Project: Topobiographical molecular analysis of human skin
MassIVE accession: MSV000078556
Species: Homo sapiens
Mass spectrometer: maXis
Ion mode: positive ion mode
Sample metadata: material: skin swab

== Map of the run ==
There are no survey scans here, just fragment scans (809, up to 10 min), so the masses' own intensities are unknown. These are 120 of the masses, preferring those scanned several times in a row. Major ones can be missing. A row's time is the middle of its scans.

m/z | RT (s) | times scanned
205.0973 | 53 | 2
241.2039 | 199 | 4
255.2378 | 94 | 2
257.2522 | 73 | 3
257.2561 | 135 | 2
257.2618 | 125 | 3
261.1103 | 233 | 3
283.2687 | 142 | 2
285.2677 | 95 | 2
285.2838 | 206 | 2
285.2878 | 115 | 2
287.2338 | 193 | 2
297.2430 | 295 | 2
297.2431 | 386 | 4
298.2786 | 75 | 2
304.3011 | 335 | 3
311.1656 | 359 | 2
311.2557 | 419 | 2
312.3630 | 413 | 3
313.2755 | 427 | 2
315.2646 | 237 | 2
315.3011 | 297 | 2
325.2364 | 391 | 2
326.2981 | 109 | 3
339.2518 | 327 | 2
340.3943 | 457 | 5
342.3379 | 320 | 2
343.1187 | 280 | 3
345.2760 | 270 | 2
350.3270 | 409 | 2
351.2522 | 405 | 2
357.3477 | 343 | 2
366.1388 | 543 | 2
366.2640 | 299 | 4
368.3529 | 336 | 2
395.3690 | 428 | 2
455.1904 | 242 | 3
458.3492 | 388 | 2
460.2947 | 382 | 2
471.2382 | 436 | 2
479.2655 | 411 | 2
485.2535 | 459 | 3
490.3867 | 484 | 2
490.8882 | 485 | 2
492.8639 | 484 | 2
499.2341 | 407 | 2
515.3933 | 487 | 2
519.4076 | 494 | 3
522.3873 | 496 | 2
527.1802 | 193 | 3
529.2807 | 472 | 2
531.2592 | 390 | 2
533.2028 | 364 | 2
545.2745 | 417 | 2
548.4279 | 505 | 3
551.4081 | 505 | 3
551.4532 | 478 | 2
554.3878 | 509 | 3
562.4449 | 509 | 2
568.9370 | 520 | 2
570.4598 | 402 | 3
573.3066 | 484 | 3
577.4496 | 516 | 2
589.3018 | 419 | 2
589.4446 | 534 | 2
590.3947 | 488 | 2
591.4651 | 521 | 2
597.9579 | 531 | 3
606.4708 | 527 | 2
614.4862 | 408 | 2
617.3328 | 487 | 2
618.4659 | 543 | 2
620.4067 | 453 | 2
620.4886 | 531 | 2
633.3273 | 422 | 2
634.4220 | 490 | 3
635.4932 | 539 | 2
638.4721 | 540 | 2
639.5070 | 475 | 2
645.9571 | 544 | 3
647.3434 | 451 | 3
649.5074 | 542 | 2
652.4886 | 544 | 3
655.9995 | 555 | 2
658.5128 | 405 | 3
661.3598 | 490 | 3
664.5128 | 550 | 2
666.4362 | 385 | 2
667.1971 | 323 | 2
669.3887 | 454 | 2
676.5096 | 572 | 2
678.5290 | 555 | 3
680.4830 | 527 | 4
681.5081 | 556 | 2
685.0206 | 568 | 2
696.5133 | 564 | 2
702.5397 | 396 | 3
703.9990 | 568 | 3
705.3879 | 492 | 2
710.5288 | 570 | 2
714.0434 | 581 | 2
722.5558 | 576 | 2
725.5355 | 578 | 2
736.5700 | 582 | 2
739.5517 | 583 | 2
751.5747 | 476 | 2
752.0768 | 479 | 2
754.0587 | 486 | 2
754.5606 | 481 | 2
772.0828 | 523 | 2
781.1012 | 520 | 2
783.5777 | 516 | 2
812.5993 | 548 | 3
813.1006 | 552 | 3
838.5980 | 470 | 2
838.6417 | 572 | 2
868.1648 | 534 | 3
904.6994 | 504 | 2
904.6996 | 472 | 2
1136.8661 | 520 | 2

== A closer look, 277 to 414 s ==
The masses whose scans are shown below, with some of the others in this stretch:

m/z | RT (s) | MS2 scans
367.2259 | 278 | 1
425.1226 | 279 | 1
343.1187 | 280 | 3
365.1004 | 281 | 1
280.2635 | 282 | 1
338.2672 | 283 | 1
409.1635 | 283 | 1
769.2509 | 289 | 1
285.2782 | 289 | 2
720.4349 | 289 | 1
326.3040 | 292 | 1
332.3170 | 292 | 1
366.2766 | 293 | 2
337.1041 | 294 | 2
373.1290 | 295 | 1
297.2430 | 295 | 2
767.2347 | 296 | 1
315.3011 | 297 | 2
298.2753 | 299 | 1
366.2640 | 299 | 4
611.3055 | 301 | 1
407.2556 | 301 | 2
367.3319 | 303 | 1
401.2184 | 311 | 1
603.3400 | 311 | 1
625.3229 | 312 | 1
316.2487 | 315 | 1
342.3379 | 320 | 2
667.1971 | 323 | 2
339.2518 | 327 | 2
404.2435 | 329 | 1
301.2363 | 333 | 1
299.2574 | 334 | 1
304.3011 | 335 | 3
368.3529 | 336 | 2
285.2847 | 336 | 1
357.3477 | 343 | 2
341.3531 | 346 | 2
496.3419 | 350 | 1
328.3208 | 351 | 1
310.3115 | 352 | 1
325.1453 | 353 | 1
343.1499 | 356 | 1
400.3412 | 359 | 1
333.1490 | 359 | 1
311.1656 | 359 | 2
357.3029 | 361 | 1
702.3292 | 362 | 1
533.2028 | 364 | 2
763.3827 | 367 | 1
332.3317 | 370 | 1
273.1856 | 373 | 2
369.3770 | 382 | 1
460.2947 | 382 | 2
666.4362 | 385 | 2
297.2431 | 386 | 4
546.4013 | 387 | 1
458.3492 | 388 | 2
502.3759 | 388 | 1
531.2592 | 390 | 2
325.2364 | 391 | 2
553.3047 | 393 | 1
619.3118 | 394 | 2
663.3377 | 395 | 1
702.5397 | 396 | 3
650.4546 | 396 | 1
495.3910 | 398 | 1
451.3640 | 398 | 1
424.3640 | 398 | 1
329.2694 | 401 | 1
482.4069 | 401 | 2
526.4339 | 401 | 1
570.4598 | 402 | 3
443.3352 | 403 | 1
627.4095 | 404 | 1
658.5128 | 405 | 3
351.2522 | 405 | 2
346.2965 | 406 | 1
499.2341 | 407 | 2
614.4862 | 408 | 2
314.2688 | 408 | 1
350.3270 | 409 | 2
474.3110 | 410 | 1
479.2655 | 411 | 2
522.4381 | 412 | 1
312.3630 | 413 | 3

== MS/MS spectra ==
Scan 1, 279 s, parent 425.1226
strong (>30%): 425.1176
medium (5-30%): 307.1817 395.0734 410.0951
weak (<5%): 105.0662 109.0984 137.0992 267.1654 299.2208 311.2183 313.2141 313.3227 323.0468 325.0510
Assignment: Composition C21H22NaO8+; not identified further. A better scan would help confirm this.

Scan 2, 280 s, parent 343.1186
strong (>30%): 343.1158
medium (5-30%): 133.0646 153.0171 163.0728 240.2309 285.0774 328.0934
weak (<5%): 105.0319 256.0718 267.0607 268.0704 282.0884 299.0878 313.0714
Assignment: Likely metal adduct ion. Estimated probability 0.53.

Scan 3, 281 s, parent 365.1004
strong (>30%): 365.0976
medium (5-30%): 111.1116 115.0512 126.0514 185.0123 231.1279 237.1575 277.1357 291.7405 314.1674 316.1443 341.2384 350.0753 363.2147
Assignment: Best ion formula, uncertain: C19H18NaO6+. A better scan would help confirm this.

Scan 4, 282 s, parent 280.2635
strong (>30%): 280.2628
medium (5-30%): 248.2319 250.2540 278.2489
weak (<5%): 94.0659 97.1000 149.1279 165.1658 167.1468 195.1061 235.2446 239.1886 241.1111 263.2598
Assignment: Best ion formula, uncertain: C18H34NO+.

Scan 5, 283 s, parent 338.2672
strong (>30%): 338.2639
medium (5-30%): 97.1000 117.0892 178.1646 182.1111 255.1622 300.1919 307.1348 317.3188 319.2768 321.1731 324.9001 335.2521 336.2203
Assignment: Best ion formula, uncertain: C20H36NO3+. A better scan would help confirm this.

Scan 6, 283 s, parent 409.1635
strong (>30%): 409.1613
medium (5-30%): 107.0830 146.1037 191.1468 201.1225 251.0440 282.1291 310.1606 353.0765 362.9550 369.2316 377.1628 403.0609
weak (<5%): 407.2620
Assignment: Best ion formula, uncertain: C22H26NaO6+. This ion alone may not settle the call.

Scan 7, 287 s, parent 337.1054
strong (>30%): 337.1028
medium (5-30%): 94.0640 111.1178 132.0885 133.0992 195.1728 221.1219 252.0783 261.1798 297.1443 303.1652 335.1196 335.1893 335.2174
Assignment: Best ion formula, uncertain: C18H18NaO5+. This ion alone may not settle the call.

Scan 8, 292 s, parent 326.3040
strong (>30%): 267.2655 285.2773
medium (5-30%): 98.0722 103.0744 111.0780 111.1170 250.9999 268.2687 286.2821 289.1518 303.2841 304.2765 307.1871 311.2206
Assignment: Best ion formula, uncertain: C20H40NO2+. Estimated probability 0.77.
Fragment ions:
  103.0744 = C5H11O2+
  111.0780 = C7H11O+
  111.1170 = C8H15+
  267.2655 = C18H35O+ loss of C2H5NO
  285.2773 = C18H37O2+ loss of C2H3N

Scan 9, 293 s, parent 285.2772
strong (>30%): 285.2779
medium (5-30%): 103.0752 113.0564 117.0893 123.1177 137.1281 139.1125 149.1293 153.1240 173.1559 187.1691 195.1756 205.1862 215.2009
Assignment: Best ion formula, uncertain: C18H37O2+.

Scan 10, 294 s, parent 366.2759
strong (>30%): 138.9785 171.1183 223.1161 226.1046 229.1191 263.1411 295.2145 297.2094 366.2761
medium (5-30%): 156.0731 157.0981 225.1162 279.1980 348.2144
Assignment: Best ion formula, uncertain: C20H36N3O3+. A better scan would help confirm this.

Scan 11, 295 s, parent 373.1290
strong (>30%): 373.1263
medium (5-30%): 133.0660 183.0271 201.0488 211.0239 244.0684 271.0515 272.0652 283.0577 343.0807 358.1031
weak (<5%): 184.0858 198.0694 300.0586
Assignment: Tentatively Tangeritin, COc1ccc(-c2cc(=O)c3c(OC)c(OC)c(OC)c(OC)c3o2)cc1 or a related isomer (C20H20O7, [M+H]+).

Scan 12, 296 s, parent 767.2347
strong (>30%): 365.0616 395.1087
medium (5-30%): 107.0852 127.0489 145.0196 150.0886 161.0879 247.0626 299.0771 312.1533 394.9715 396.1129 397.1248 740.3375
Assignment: Comes out with scan 11, and together they fit one molecule, C20H20O7, as [M+H]+ there and [2M+Na]+ here. That would make the ion C40H40NaO14+.
Fragment ions:
  107.0852 = C8H11+
  247.0626 = C6H15O10+
  299.0771 = C13H15O8+

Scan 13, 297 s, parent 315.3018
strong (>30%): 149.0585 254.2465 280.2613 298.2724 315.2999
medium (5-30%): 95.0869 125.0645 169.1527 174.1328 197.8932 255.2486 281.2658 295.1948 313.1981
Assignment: Best ion formula, uncertain: C18H39N2O2+. Estimated probability 0.84.
Fragment ions:
  95.0869 = C7H11+
  254.2465 = C16H32NO+ loss of C2H7NO
  280.2613 = C18H34NO+ loss of H2O + NH3
  298.2724 = C18H36NO2+ loss of NH3
  315.2999 = precursor
Candidates for C18H38N2O2 [M+H]+, with the chance of each:
  N-(2-aminoethyl)-N-(2-hydroxyethyl)tetradecanamide, CCCCCCCCCCCCCC(=O)N(CCN)CCO: 5%
  N-[2-(2-hydroxyethylamino)ethyl]tetradecanamide, CCCCCCCCCCCCCC(=O)NCCNCCO: 5%
  none of these: 90%

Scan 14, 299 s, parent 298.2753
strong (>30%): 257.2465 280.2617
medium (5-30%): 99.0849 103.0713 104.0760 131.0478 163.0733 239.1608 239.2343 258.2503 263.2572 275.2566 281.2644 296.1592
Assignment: Best ion formula, uncertain: C18H36NO2+. Estimated probability 0.87.
Fragment ions:
  239.2343 = C16H31O+ loss of C2H5NO
  257.2465 = C16H33O2+ loss of C2H3N
  280.2617 = C18H34NO+ loss of H2O

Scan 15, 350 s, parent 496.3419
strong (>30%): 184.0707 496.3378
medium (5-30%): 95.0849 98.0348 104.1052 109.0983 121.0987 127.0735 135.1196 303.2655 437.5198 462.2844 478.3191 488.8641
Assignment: Composition C24H51NO7P+; not identified further.

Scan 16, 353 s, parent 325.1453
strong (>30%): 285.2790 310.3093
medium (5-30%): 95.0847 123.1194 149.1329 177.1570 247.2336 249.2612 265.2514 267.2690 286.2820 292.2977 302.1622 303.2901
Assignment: Best ion formula, uncertain: C20H21O4+. A better scan would help confirm this. Some main peaks are unassigned, so the spectrum may be mixed.

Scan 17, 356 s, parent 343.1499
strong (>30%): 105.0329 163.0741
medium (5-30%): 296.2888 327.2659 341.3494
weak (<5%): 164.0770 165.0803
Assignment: [M+H]+ of C20H22O5; probably Di(propylene glycol) dibenzoate, CC(COCC(C)OC(=O)c1ccccc1)OC(=O)c1ccccc1 or a near isomer. Estimated probability 0.82. Likely class: Benzene and substituted derivatives.
Fragment ions:
  105.0329 = C7H5O+
  163.0741 = C10H11O2+
Candidates for C20H22O5 [M+H]+, with the chance of each:
  Di(propylene glycol) dibenzoate, CC(COCC(C)OC(=O)c1ccccc1)OC(=O)c1ccccc1: 21%
  2-(2-benzoyloxypropoxy)propyl benzoate, CC(COC(=O)c1ccccc1)OCC(C)OC(=O)c1ccccc1: 10%
  3-(3-benzoyloxypropoxy)propyl benzoate, O=C(OCCCOCCCOC(=O)c1ccccc1)c1ccccc1: 9%
  2-(1-benzoyloxypropan-2-yloxy)propyl benzoate, CC(COC(=O)c1ccccc1)OC(C)COC(=O)c1ccccc1: 8%
  none of these: 52%

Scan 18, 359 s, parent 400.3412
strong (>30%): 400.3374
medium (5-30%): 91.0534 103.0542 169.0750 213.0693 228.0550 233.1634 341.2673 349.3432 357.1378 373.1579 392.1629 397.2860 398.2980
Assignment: Best ion formula, uncertain: C23H46NO4+.

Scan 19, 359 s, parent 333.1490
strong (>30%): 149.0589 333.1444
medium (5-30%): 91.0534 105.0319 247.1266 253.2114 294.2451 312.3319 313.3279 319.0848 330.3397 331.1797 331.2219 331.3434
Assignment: Best ion formula, uncertain: C20H22NaO3+. This ion alone may not settle the call.

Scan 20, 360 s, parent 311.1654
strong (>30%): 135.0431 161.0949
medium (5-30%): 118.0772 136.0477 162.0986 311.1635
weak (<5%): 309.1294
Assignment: [M+H]+ of C20H22O3; best candidate, uncertain: Avobenzone, COc1ccc(C(=O)CC(=O)c2ccc(C(C)(C)C)cc2)cc1. A better scan would help confirm this. Estimated probability 0.51.
Fragment ions:
  135.0431 = C8H7O2+
  161.0949 = C11H13O+
  311.1635 = precursor
Candidates for C20H22O3 [M+H]+, with the chance of each:
  Avobenzone, COc1ccc(C(=O)CC(=O)c2ccc(C(C)(C)C)cc2)cc1: 51%
  none of these: 49%

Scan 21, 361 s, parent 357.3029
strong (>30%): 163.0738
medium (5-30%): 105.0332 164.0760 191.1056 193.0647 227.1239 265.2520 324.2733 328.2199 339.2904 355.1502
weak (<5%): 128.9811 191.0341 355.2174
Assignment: Best ion formula, uncertain: C21H41O4+. A better scan would help confirm this.

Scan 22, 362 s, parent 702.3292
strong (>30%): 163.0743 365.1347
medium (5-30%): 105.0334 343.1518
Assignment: Tentatively Di(propylene glycol) dibenzoate, CC(COCC(C)OC(=O)c1ccccc1)OC(=O)c1ccccc1 or a related isomer (C20H22O5, [2M+NH4]+). This ion alone may not settle the call. Estimated probability 0.53.
Fragment ions:
  105.0334 = C7H5O+
  163.0743 = C10H11O2+
  343.1518 = C20H23O5+

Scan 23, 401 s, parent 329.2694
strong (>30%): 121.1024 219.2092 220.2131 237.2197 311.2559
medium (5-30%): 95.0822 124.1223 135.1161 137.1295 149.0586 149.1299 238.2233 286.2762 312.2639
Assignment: Likely the lipid MG 16:1 (C19H36O4, [M+H]+). Estimated probability 0.80.
Fragment ions:
  135.1161 = C10H15+
  149.1299 = C11H17+
  219.2092 = C16H27+
  237.2197 = C16H29O+ loss of C3H8O3
  311.2559 = C19H35O3+ loss of H2O

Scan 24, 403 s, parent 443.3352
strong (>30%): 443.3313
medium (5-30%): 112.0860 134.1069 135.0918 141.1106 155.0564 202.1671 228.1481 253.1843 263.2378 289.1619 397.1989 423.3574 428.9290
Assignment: Composition C23H48NaO6+; not identified further. This ion alone may not settle the call.

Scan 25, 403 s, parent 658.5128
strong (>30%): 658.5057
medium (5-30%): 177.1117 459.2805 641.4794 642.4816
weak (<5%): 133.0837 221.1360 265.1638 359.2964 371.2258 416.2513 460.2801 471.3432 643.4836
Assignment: Best ion formula, uncertain: C33H72NO11+. Estimated probability 0.89. Likely class: Organooxygen compounds. A better scan would help confirm this.
Fragment ions:
  133.0837 = C6H13O3+
  177.1117 = C8H17O4+
  221.1360 = C10H21O5+
  265.1638 = C12H25O6+
  359.2964 = C24H39O2+
  371.2258 = C16H35O9+
  416.2513 = C17H38NO10+
  459.2805 = C20H43O11+
  641.4794 = C33H69O11+ loss of NH3
  658.5057 = precursor

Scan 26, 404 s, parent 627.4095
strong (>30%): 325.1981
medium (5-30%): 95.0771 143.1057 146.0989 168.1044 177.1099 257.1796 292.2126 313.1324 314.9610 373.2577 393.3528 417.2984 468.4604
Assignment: Best ion formula, uncertain: C32H60NaO10+. This ion alone may not settle the call. Estimated probability 0.73.
Fragment ions:
  143.1057 = C8H15O2+
  177.1099 = C8H17O4+
  393.3528 = C29H45+
  417.2984 = C24H42NaO4+

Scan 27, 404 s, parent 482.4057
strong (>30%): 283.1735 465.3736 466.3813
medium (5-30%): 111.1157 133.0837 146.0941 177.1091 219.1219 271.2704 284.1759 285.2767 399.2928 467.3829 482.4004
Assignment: Likely formula C25H52O7 ([M+NH4]+, ion C25H56NO7+). Estimated probability 0.79. Likely class: Organooxygen compounds. A better scan would help confirm this.
Fragment ions:
  111.1157 = C8H15+
  219.1219 = C10H19O5+
  283.1735 = C12H27O7+
  465.3736 = C25H53O7+ loss of NH3
  482.4004 = precursor
Candidates for C25H52O7 [M+NH4]+, with the chance of each:
  CCCCCCCCCCCCCOCCOCCOCCOCCOCCOCCO: 27%
  CC(C)CCCCCCCCCCOCCOCCOCCOCCOCCOCCO: 12%
  none of these: 61%

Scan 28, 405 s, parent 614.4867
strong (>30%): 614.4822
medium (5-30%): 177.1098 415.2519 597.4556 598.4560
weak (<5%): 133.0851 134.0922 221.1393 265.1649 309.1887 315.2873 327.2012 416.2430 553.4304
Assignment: Best ion formula, uncertain: C31H68NO10+. Estimated probability 0.87. Likely class: Organooxygen compounds. A better scan would help confirm this.
Fragment ions:
  133.0851 = C6H13O3+
  177.1098 = C8H17O4+
  265.1649 = C12H25O6+
  309.1887 = C14H29O7+
  315.2873 = C19H39O3+
  327.2012 = C14H31O8+
  415.2519 = C18H39O10+
  416.2430 = C17H38NO10+
  553.4304 = C29H61O9+ loss of C2H7NO
  597.4556 = C31H65O10+ loss of NH3
  614.4822 = precursor

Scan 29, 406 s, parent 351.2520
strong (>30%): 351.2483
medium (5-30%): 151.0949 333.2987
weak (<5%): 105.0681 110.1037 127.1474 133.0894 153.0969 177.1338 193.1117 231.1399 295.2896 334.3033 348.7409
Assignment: Comes out with scan 23, and together they fit one molecule, C19H36O4, as [M+H]+ there and [M+Na]+ here. So this ion is probably C19H36NaO4+.

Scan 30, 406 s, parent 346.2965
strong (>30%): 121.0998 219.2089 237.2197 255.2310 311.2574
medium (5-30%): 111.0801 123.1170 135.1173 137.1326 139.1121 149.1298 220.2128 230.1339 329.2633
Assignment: Appears at about the same time as scan 23, and together they fit one molecule, C19H36O4, as [M+H]+ there and [M+NH4]+ here. That would make the ion C19H40NO4+.
Fragment ions:
  111.0801 = C7H11O+
  121.0998 = C9H13+
  123.1170 = C9H15+
  135.1173 = C10H15+
  137.1326 = C10H17+
  139.1121 = C9H15O+
  149.1298 = C11H17+
  219.2089 = C16H27+
  237.2197 = C16H29O+
  255.2310 = C16H31O2+ loss of C3H9NO2
  311.2574 = C19H35O3+ loss of H2O + NH3
  329.2633 = C19H37O4+ loss of NH3

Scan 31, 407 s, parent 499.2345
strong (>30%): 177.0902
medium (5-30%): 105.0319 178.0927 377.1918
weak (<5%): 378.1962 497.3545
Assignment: Best ion formula, uncertain: C28H35O8+. Estimated probability 0.68.
Fragment ions:
  105.0319 = C7H5O+
  177.0902 = C11H13O2+
  377.1918 = C21H29O6+

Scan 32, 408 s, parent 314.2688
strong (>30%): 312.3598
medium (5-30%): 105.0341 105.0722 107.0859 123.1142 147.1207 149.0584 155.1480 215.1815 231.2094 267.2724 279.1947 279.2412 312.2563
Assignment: Best ion formula, uncertain: C18H36NO3+. Some main peaks are unassigned, so the spectrum may be mixed.

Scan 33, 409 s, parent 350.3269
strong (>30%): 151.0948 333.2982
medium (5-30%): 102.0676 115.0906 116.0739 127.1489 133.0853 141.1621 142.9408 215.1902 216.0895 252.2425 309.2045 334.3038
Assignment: Likely formula C19H40O4 ([M+NH4]+, ion C19H44NO4+). Estimated probability 0.82. Likely class: Organooxygen compounds. A better scan would help confirm this.
Fragment ions:
  127.1489 = C9H19+
  141.1621 = C10H21+
  151.0948 = C6H15O4+
  333.2982 = C19H41O4+ loss of NH3

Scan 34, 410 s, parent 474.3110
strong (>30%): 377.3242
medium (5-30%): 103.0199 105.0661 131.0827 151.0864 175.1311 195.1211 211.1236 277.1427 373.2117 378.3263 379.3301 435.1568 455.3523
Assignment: Likely formula C21H44O8S ([M+NH4]+, ion C21H48NO8S+). A better scan would help confirm this. Estimated probability 0.72.
Fragment ions:
  103.0199 = C4H7OS+
  175.1311 = C9H19O3+
  377.3242 = C21H45O5+ loss of H3NO3S
Candidates for C21H44O8S [M+NH4]+, with the chance of each:
  CCCCCCCCCCCCCOCCOCCOCCOCCOS(=O)(=O)O: 37%
  none of these: 63%

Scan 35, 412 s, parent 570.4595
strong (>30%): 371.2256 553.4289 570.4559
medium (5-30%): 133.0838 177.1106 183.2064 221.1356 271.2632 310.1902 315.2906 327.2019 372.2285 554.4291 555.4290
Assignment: Best ion formula, uncertain: C29H64NO9+. This ion alone may not settle the call. Estimated probability 0.57.
Fragment ions:
  133.0838 = C6H13O3+
  177.1106 = C8H17O4+
  221.1356 = C10H21O5+
  271.2632 = C17H35O2+
  327.2019 = C14H31O8+
  371.2256 = C16H35O9+
  553.4289 = C29H61O9+ loss of NH3
  554.4291 = C28H60NO9+ loss of CH4
  570.4559 = precursor

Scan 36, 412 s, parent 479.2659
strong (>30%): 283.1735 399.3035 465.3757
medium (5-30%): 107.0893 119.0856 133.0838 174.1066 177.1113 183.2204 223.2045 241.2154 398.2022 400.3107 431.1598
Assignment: Comes out with scan 34, and together they fit one molecule, C21H44O8S, as [M+NH4]+ there and [M+Na]+ here. So this ion is probably C21H44NaO8S+.
Fragment ions:
  119.0856 = C9H11+
  133.0838 = C6H13O3+
  177.1113 = C8H17O4+
  241.2154 = C15H29O2+
  283.1735 = C12H27O7+
  399.3035 = C21H44NaO5+ loss of SO3
Candidates for C21H44O8S [M+Na]+, with the chance of each:
  CCCCCCCCCCCCCOCCOCCOCCOCCOS(=O)(=O)O: 53%
  none of these: 47%

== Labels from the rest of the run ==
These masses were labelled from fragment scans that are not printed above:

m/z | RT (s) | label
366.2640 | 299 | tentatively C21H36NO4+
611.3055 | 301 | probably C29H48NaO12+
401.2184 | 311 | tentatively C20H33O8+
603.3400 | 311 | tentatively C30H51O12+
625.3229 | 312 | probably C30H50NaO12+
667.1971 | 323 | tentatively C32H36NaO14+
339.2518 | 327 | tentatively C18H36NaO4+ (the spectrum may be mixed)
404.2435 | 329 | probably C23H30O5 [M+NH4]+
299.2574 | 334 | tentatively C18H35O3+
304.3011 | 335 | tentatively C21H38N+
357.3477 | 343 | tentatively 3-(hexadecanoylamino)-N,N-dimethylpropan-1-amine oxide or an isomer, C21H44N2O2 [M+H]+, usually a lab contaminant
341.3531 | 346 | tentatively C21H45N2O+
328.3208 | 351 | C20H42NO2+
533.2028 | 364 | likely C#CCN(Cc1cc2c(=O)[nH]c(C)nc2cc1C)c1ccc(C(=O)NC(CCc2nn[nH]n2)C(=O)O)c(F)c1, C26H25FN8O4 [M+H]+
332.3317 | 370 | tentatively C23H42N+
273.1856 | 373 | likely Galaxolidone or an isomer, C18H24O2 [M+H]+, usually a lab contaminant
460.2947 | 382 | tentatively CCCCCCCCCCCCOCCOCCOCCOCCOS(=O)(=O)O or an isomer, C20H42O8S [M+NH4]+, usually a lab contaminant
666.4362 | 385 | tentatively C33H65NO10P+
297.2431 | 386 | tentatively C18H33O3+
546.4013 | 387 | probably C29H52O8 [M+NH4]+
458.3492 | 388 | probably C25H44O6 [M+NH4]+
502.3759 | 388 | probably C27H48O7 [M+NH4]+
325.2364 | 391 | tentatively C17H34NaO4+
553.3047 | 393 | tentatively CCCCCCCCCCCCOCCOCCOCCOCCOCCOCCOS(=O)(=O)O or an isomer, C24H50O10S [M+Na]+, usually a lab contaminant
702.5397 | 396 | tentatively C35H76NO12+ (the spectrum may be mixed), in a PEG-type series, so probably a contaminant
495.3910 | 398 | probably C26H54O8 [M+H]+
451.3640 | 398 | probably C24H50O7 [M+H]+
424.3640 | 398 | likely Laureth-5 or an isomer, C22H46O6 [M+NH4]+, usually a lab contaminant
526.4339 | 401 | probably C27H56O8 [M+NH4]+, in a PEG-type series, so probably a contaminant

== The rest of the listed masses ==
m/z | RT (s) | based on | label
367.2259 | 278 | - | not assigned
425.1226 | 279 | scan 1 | probably C21H22NaO8+
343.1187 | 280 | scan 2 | probably a metal adduct ion
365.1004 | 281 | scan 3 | tentatively C19H18NaO6+
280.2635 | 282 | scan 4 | tentatively C18H34NO+
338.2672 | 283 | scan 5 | tentatively C20H36NO3+
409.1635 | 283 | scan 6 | tentatively C22H26NaO6+
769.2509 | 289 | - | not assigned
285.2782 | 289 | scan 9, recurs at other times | tentatively C18H37O2+ (perhaps background, or a peak's tail)
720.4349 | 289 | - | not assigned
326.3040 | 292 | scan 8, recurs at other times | tentatively C20H40NO2+ (perhaps background, or a peak's tail)
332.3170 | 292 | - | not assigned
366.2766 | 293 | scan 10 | tentatively C20H36N3O3+
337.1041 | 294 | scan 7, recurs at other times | tentatively C18H18NaO5+ (perhaps background, or a peak's tail)
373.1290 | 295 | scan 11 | tentatively Tangeritin or an isomer, C20H20O7 [M+H]+
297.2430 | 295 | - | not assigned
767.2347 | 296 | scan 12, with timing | probably [2M+Na]+ of the molecule that gives 373.1290 (tentatively Tangeritin or an isomer)
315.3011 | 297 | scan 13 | tentatively C18H39N2O2+
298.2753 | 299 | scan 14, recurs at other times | tentatively C18H36NO2+ (perhaps background, or a peak's tail)
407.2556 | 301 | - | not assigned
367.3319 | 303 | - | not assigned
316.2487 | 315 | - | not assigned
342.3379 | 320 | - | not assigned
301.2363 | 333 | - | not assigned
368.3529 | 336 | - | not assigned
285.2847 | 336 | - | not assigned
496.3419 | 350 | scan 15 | probably C24H51NO7P+
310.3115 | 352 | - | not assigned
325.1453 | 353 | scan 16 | tentatively C20H21O4+ (the spectrum may be mixed)
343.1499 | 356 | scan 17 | likely Di(propylene glycol) dibenzoate or an isomer, C20H22O5 [M+H]+, usually a lab contaminant
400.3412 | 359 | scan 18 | tentatively C23H46NO4+
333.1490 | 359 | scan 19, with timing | probably [M+Na]+ of the molecule that gives 311.1656 (tentatively Avobenzone)
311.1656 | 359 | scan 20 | tentatively Avobenzone, C20H22O3 [M+H]+
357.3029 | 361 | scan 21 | tentatively C21H41O4+
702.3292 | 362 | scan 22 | tentatively Di(propylene glycol) dibenzoate or an isomer, C20H22O5 [2M+NH4]+, usually a lab contaminant
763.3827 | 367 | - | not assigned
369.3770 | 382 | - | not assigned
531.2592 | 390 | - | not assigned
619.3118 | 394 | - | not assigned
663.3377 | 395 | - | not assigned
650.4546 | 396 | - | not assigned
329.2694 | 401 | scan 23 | likely MG 16:1, C19H36O4 [M+H]+
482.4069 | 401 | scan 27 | probably C25H52O7 [M+NH4]+, in a PEG-type series, so probably a contaminant
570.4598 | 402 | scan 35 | tentatively C29H64NO9+, in a PEG-type series, so probably a contaminant
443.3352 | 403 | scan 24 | probably C23H48NaO6+
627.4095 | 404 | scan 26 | tentatively C32H60NaO10+
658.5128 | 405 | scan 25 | tentatively C33H72NO11+, in a PEG-type series, so probably a contaminant
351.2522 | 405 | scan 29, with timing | probably [M+Na]+ of the molecule that gives 329.2694 (likely MG 16:1)
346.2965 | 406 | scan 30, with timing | probably [M+NH4]+ of the molecule that gives 329.2694 (likely MG 16:1)
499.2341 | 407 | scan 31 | tentatively C28H35O8+
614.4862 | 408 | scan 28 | tentatively C31H68NO10+, in a PEG-type series, so probably a contaminant
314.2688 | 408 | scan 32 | tentatively C18H36NO3+ (the spectrum may be mixed)
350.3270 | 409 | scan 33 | probably C19H40O4 [M+NH4]+, in a PEG-type series, so probably a contaminant
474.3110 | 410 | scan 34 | probably C21H44O8S [M+NH4]+
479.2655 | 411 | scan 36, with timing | probably [M+Na]+ of the molecule that gives 474.3110 (C21H44O8S)
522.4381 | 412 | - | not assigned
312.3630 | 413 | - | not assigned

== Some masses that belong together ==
- At 295 s, 2 masses probably come from one molecule, tentatively Tangeritin or an isomer (C20H20O7): 373.1290 [M+H]+ and 767.2347 [2M+Na]+.
- At 359 s, 2 masses probably come from one molecule, tentatively Avobenzone (C20H22O3): 311.1656 [M+H]+ and 333.1490 [M+Na]+.
- At 401 s, 3 masses probably come from one molecule, likely MG 16:1 (C19H36O4): 329.2694 [M+H]+, 351.2522 [M+Na]+ and 346.2965 [M+NH4]+.
- At 410 s, 2 masses probably come from one molecule, C21H44O8S: 474.3110 [M+NH4]+ and 479.2655 [M+Na]+.